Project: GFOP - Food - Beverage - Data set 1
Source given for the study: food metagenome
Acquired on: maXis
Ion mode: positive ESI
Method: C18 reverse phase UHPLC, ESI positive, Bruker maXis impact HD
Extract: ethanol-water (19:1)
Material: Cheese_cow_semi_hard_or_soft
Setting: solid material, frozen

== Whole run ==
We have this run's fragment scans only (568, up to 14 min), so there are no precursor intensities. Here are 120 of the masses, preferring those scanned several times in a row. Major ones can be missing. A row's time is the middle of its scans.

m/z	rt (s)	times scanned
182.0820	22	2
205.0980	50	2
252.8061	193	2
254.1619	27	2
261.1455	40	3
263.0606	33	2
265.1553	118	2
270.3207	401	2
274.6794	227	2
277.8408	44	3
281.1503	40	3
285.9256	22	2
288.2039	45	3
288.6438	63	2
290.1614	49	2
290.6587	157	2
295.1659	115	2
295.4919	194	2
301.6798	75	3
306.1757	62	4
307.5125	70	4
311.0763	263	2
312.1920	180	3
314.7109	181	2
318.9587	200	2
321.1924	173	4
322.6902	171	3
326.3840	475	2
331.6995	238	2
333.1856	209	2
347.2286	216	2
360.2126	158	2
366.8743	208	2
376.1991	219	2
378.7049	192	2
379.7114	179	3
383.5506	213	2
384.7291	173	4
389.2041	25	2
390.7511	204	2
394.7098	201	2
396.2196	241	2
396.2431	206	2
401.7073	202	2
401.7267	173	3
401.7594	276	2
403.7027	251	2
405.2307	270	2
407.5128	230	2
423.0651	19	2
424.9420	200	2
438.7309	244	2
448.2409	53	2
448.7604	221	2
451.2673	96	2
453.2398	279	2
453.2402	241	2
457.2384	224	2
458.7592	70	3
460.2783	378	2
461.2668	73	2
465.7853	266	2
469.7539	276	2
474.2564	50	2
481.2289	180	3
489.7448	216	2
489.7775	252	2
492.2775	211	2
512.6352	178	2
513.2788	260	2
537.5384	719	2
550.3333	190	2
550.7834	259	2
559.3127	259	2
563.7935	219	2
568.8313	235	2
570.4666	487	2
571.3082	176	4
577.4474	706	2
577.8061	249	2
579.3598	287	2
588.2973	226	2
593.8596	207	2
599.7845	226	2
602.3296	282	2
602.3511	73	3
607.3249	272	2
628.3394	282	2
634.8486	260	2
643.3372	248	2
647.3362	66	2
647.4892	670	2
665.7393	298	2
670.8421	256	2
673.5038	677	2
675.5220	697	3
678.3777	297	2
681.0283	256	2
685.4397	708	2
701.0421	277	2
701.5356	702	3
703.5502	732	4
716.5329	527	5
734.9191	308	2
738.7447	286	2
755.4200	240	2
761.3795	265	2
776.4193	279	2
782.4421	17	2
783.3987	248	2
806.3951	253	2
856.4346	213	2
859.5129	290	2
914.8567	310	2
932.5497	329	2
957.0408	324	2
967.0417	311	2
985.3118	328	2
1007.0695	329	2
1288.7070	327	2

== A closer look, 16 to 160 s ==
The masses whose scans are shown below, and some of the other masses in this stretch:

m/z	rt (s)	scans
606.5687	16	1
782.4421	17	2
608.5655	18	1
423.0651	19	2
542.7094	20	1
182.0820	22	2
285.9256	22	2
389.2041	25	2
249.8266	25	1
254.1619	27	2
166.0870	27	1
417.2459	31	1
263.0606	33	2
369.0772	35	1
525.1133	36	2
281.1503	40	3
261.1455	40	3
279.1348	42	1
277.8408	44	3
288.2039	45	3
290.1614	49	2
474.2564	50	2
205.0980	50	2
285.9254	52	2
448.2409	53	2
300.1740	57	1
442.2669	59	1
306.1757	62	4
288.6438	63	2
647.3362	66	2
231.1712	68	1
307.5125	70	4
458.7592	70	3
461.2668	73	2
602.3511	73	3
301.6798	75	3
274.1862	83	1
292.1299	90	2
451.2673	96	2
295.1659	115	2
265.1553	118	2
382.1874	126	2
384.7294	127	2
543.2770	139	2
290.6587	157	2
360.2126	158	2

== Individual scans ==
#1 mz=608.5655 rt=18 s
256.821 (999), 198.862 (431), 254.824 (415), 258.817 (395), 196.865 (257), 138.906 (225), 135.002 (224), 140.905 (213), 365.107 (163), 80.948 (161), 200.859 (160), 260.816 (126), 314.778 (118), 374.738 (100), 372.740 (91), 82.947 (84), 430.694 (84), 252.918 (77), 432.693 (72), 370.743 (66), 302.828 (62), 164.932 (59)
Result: Reads as inorganic or metal-containing ion.

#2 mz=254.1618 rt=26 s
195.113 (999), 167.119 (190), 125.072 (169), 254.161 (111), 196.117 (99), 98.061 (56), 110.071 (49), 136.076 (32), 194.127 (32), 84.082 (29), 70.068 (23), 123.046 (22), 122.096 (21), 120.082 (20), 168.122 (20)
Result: [M+H]+ of C11H19N5O2; a weak lead is Verpacamide A, NC(N)=NCCCC1NC(=O)C2CCCN2C1=O or something close to it.
Assigned peaks: m/z 254.161 precursor | m/z 195.113 C10H15N2O2+ (loss of CH5N3) | m/z 167.119 C9H15N2O+ (loss of C2H5N3O) | m/z 125.072 C6H9N2O+ | m/z 110.071 C5H8N3+ | m/z 98.061 C5H8NO+

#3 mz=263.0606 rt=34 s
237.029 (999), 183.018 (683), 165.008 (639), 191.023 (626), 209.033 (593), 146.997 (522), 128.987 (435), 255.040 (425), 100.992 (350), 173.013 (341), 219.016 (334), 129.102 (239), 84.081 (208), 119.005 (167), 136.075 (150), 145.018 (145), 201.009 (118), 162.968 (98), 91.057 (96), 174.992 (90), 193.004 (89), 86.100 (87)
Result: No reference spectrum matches. Formula: undetermined.

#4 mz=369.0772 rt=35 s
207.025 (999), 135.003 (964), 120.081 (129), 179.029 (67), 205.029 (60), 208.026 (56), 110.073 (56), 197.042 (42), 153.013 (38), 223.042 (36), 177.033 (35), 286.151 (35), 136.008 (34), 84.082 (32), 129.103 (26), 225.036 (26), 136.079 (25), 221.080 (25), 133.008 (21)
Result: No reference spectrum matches. Formula: undetermined. Losses from the precursor: C6H10O5 to 207.025. By mass alone: 120.081 C8H10N+.

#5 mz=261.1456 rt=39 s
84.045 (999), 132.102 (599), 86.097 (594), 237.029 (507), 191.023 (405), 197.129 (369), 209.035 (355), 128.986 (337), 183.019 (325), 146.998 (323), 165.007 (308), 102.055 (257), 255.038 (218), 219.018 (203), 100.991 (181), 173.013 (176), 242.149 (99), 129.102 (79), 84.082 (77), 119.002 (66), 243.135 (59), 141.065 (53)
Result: Ion formula probably C11H21N2O5+. Some main peaks are unassigned, so the spectrum may be mixed.

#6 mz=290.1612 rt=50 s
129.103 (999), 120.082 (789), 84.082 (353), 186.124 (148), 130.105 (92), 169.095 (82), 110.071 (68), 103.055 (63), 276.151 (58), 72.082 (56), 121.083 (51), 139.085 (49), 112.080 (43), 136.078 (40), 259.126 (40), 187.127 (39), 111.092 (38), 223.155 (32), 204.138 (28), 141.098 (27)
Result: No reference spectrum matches. Formula: undetermined. By mass alone: 129.103 C6H13N2O+, 110.071 C5H8N3+, 84.082 C5H10N+.

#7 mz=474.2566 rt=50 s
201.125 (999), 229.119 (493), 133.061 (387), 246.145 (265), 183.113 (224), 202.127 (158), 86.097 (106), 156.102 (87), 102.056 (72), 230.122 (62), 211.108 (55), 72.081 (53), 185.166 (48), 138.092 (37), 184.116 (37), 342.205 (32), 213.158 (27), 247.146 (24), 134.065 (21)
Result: Ion C20H36N5O8+, likely [M+H]+ of C20H35N5O8; structure open.
Assigned peaks: m/z 246.145 C10H20N3O4+ | m/z 229.119 C10H17N2O4+ | m/z 211.108 C10H15N2O3+ | m/z 185.166 C10H21N2O+ | m/z 183.113 C9H15N2O2+ | m/z 156.102 C8H14NO2+ | m/z 133.061 C4H9N2O3+ | m/z 102.056 C4H8NO2+ | m/z 86.097 C5H12N+ | m/z 72.081 C4H10N+
Possible structures for C20H35N5O8 [M+H]+ (probability): 18% CC(C)CC(NC(=O)C(NC(=O)C(N)CCC(=O)O)C(C)C)C(=O)NC(CC(N)=O)C(=O)O (in silico) | 4% CCC(C)C(NC(=O)C(NC(=O)C(N)CCC(=O)O)C(C)C)C(=O)NC(CC(N)=O)C(=O)O (in silico) | 78% not listed

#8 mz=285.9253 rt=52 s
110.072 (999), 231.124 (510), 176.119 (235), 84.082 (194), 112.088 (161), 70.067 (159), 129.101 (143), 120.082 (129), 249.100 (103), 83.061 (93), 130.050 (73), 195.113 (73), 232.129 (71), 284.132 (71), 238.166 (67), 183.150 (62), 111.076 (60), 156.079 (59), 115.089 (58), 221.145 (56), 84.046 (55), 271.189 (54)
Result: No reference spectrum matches. Formula: undetermined. By mass alone: 83.061 C4H7N2+.

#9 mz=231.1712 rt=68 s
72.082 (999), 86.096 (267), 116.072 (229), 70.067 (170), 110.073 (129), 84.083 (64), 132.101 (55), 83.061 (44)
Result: Ion C11H23N2O3+, likely [M+H]+ of C11H22N2O3; structure open.

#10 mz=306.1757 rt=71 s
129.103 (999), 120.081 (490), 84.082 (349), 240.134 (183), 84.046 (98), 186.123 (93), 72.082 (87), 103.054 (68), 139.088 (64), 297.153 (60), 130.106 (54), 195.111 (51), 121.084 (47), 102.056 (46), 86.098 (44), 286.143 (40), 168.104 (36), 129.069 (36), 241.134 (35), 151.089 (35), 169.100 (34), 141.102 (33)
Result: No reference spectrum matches. Formula: undetermined. By mass alone: 103.054 C8H7+.

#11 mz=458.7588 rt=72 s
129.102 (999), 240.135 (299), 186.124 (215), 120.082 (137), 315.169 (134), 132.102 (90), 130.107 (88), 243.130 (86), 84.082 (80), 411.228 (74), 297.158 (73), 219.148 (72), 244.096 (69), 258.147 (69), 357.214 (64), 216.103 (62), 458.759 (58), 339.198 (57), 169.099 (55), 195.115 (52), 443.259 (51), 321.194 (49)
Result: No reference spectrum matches. Formula: undetermined. By mass alone: 129.102 C6H13N2O+, 120.082 C8H10N+.

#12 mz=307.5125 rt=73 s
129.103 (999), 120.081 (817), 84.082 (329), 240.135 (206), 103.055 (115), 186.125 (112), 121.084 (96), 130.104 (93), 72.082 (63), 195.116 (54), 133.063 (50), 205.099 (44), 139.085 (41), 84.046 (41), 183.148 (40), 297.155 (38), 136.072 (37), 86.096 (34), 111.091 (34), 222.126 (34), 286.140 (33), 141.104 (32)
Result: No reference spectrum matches. Formula: undetermined. By mass alone: 103.055 C8H7+, 84.082 C5H10N+.

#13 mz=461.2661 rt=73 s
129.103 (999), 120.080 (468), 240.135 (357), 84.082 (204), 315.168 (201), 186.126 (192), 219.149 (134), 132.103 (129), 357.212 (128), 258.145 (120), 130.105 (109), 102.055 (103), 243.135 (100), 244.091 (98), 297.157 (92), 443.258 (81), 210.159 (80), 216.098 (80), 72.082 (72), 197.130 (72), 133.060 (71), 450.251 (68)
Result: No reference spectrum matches. Formula: undetermined. By mass alone: 129.103 C6H13N2O+, 120.080 C8H10N+, 102.055 C4H8NO2+.

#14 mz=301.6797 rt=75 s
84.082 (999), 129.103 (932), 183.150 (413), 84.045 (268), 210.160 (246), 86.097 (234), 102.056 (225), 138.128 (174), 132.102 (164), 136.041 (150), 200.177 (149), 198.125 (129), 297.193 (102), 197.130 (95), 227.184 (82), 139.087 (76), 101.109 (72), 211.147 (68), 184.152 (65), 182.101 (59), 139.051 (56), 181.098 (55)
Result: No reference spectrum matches. Formula: undetermined. By mass alone: 86.097 C5H12N+, 84.082 C5H10N+, 84.045 C4H6NO+.

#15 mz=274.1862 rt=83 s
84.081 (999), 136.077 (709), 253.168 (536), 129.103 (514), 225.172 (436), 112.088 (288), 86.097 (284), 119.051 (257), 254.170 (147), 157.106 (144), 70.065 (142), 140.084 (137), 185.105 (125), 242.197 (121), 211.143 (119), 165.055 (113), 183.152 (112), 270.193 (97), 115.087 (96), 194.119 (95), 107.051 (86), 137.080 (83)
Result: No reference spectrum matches. Formula: undetermined. By mass alone: 129.103 C6H13N2O+, 115.087 C5H11N2O+, 70.065 C4H8N+.

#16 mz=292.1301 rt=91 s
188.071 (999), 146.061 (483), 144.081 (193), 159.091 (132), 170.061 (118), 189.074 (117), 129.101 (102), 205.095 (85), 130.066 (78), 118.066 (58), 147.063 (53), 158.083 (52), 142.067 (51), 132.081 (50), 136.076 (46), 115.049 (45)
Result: [M+H]+ of C14H17N3O4; a weak lead is NC(CO)C(=O)NC(Cc1c[nH]c2ccccc12)C(=O)O or something close to it.
Assigned peaks: m/z 188.071 C11H10NO2+ | m/z 159.091 C10H11N2+ | m/z 146.061 C9H8NO+ | m/z 144.081 C10H10N+ | m/z 136.076 C8H10NO+ | m/z 132.081 C9H10N+ | m/z 130.066 C9H8N+ | m/z 118.066 C8H8N+ | m/z 115.049 C4H7N2O2+

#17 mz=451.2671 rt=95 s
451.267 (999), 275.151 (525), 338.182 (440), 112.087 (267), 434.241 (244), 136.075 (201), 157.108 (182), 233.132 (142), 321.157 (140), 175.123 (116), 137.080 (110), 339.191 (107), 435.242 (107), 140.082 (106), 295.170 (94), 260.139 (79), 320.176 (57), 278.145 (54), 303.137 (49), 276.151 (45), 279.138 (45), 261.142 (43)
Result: [M+H]+ of C21H34N6O5; a weak lead is Arg-Tyr-Ile, CCC(C)C(NC(=O)C(Cc1ccc(O)cc1)NC(=O)C(N)CCCN=C(N)N)C(=O)O or something close to it.
Assigned peaks: m/z 451.267 precursor | m/z 434.241 C21H32N5O5+ (loss of NH3) | m/z 339.191 C17H27N2O5+ | m/z 338.182 C15H24N5O4+ | m/z 321.157 C15H21N4O4+ | m/z 320.176 C20H22N3O+ | m/z 278.145 C9H20N5O5+ | m/z 275.151 C14H19N4O2+ | m/z 260.139 C14H18N3O2+ | m/z 175.123 C11H15N2+ | m/z 157.108 C6H13N4O+ | m/z 140.082 C6H10N3O+ | m/z 136.075 C8H10NO+ | m/z 112.087 C5H10N3+

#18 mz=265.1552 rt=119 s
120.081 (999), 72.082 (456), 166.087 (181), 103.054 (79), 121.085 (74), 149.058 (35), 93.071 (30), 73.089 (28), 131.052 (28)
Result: Ion C14H21N2O3+, likely [M+H]+ of C14H20N2O3; structure open.
Assigned peaks: m/z 166.087 C9H12NO2+ (loss of C5H9NO) | m/z 120.081 C8H10N+ | m/z 103.054 C8H7+
Possible structures for C14H20N2O3 [M+H]+ (probability): 10% Valylphenylalanine, CC(C)C(N)C(=O)NC(Cc1ccccc1)C(=O)O | 90% not listed

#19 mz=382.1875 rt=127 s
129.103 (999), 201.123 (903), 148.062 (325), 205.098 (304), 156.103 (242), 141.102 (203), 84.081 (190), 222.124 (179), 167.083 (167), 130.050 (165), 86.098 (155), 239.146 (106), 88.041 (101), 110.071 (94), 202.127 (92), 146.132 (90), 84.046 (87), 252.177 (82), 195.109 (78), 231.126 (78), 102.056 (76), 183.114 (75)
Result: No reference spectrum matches. Formula: undetermined. By mass alone: 130.050 C5H8NO3+, 129.103 C6H13N2O+, 84.081 C5H10N+.

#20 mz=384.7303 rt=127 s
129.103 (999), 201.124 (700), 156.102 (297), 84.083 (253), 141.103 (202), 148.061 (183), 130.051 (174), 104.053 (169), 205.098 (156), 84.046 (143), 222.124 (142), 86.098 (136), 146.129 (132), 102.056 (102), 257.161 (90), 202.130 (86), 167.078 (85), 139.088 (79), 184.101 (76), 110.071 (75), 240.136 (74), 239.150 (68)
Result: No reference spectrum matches. Formula: undetermined. By mass alone: 156.102 C8H14NO2+, 146.129 C6H16N3O+, 141.103 C7H13N2O+, 129.103 C6H13N2O+.

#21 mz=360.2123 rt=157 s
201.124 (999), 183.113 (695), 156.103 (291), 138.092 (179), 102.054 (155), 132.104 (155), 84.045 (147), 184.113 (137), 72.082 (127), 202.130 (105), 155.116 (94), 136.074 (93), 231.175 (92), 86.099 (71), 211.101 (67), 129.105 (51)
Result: [M+H]+ of C16H29N3O6; a weak lead is Glu-Val-Leu, CC(C)CC(NC(=O)C(NC(=O)C(N)CCC(=O)O)C(C)C)C(=O)O or something close to it.
Assigned peaks: m/z 201.124 C9H17N2O3+ | m/z 184.113 C13H14N+ | m/z 183.113 C9H15N2O2+ | m/z 138.092 C8H12NO+ | m/z 102.054 C4H8NO2+ | m/z 72.082 C4H10N+
Possible structures for C16H29N3O6 [M+H]+ (probability): 32% Glu-Val-Leu, CC(C)CC(NC(=O)C(NC(=O)C(N)CCC(=O)O)C(C)C)C(=O)O | 11% Glu-Val-Ile, CCC(C)C(NC(=O)C(NC(=O)C(N)CCC(=O)O)C(C)C)C(=O)O | 57% not listed

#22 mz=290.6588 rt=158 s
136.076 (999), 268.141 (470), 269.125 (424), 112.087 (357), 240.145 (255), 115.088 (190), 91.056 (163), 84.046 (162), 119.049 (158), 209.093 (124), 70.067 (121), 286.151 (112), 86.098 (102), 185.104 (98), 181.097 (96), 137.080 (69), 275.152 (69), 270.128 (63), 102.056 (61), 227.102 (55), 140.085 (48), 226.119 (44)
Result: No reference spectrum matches. Formula: undetermined.

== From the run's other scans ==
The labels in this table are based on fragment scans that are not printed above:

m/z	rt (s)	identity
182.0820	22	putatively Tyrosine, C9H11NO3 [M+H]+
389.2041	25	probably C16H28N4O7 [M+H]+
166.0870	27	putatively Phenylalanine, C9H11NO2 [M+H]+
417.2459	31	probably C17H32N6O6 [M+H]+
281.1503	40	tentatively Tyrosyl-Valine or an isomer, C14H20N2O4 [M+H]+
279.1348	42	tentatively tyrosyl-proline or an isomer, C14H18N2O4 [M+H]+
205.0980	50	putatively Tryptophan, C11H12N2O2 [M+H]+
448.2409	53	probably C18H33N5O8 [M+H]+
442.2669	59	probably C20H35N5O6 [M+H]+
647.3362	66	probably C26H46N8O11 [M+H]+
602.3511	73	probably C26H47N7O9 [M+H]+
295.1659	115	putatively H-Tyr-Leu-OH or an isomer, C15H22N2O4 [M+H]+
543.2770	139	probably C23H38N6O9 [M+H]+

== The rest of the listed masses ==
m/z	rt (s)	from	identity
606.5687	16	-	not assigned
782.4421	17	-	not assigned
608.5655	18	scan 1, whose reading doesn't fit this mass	not assigned
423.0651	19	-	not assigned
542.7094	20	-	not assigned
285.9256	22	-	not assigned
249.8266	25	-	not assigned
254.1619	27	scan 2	tentatively Verpacamide A or an isomer, C11H19N5O2 [M+H]+
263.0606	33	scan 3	not assigned
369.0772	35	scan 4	not assigned
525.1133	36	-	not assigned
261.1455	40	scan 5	tentatively C11H21N2O5+ (the spectrum may be mixed)
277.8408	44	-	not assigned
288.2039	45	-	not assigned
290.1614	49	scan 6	not assigned
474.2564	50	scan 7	probably C20H35N5O8 [M+H]+
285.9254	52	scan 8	not assigned
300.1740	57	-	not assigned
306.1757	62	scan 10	not assigned
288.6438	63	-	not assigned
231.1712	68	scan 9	probably C11H22N2O3 [M+H]+
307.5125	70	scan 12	not assigned
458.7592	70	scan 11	not assigned
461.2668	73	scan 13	not assigned
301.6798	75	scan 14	not assigned
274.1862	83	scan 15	not assigned
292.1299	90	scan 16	tentatively NC(CO)C(=O)NC(Cc1c[nH]c2ccccc12)C(=O)O or an isomer, C14H17N3O4 [M+H]+
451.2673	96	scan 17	tentatively Arg-Tyr-Ile or an isomer, C21H34N6O5 [M+H]+
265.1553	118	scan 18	probably C14H20N2O3 [M+H]+
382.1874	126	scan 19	not assigned
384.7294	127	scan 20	not assigned
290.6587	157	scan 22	not assigned
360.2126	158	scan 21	tentatively Glu-Val-Leu or an isomer, C16H29N3O6 [M+H]+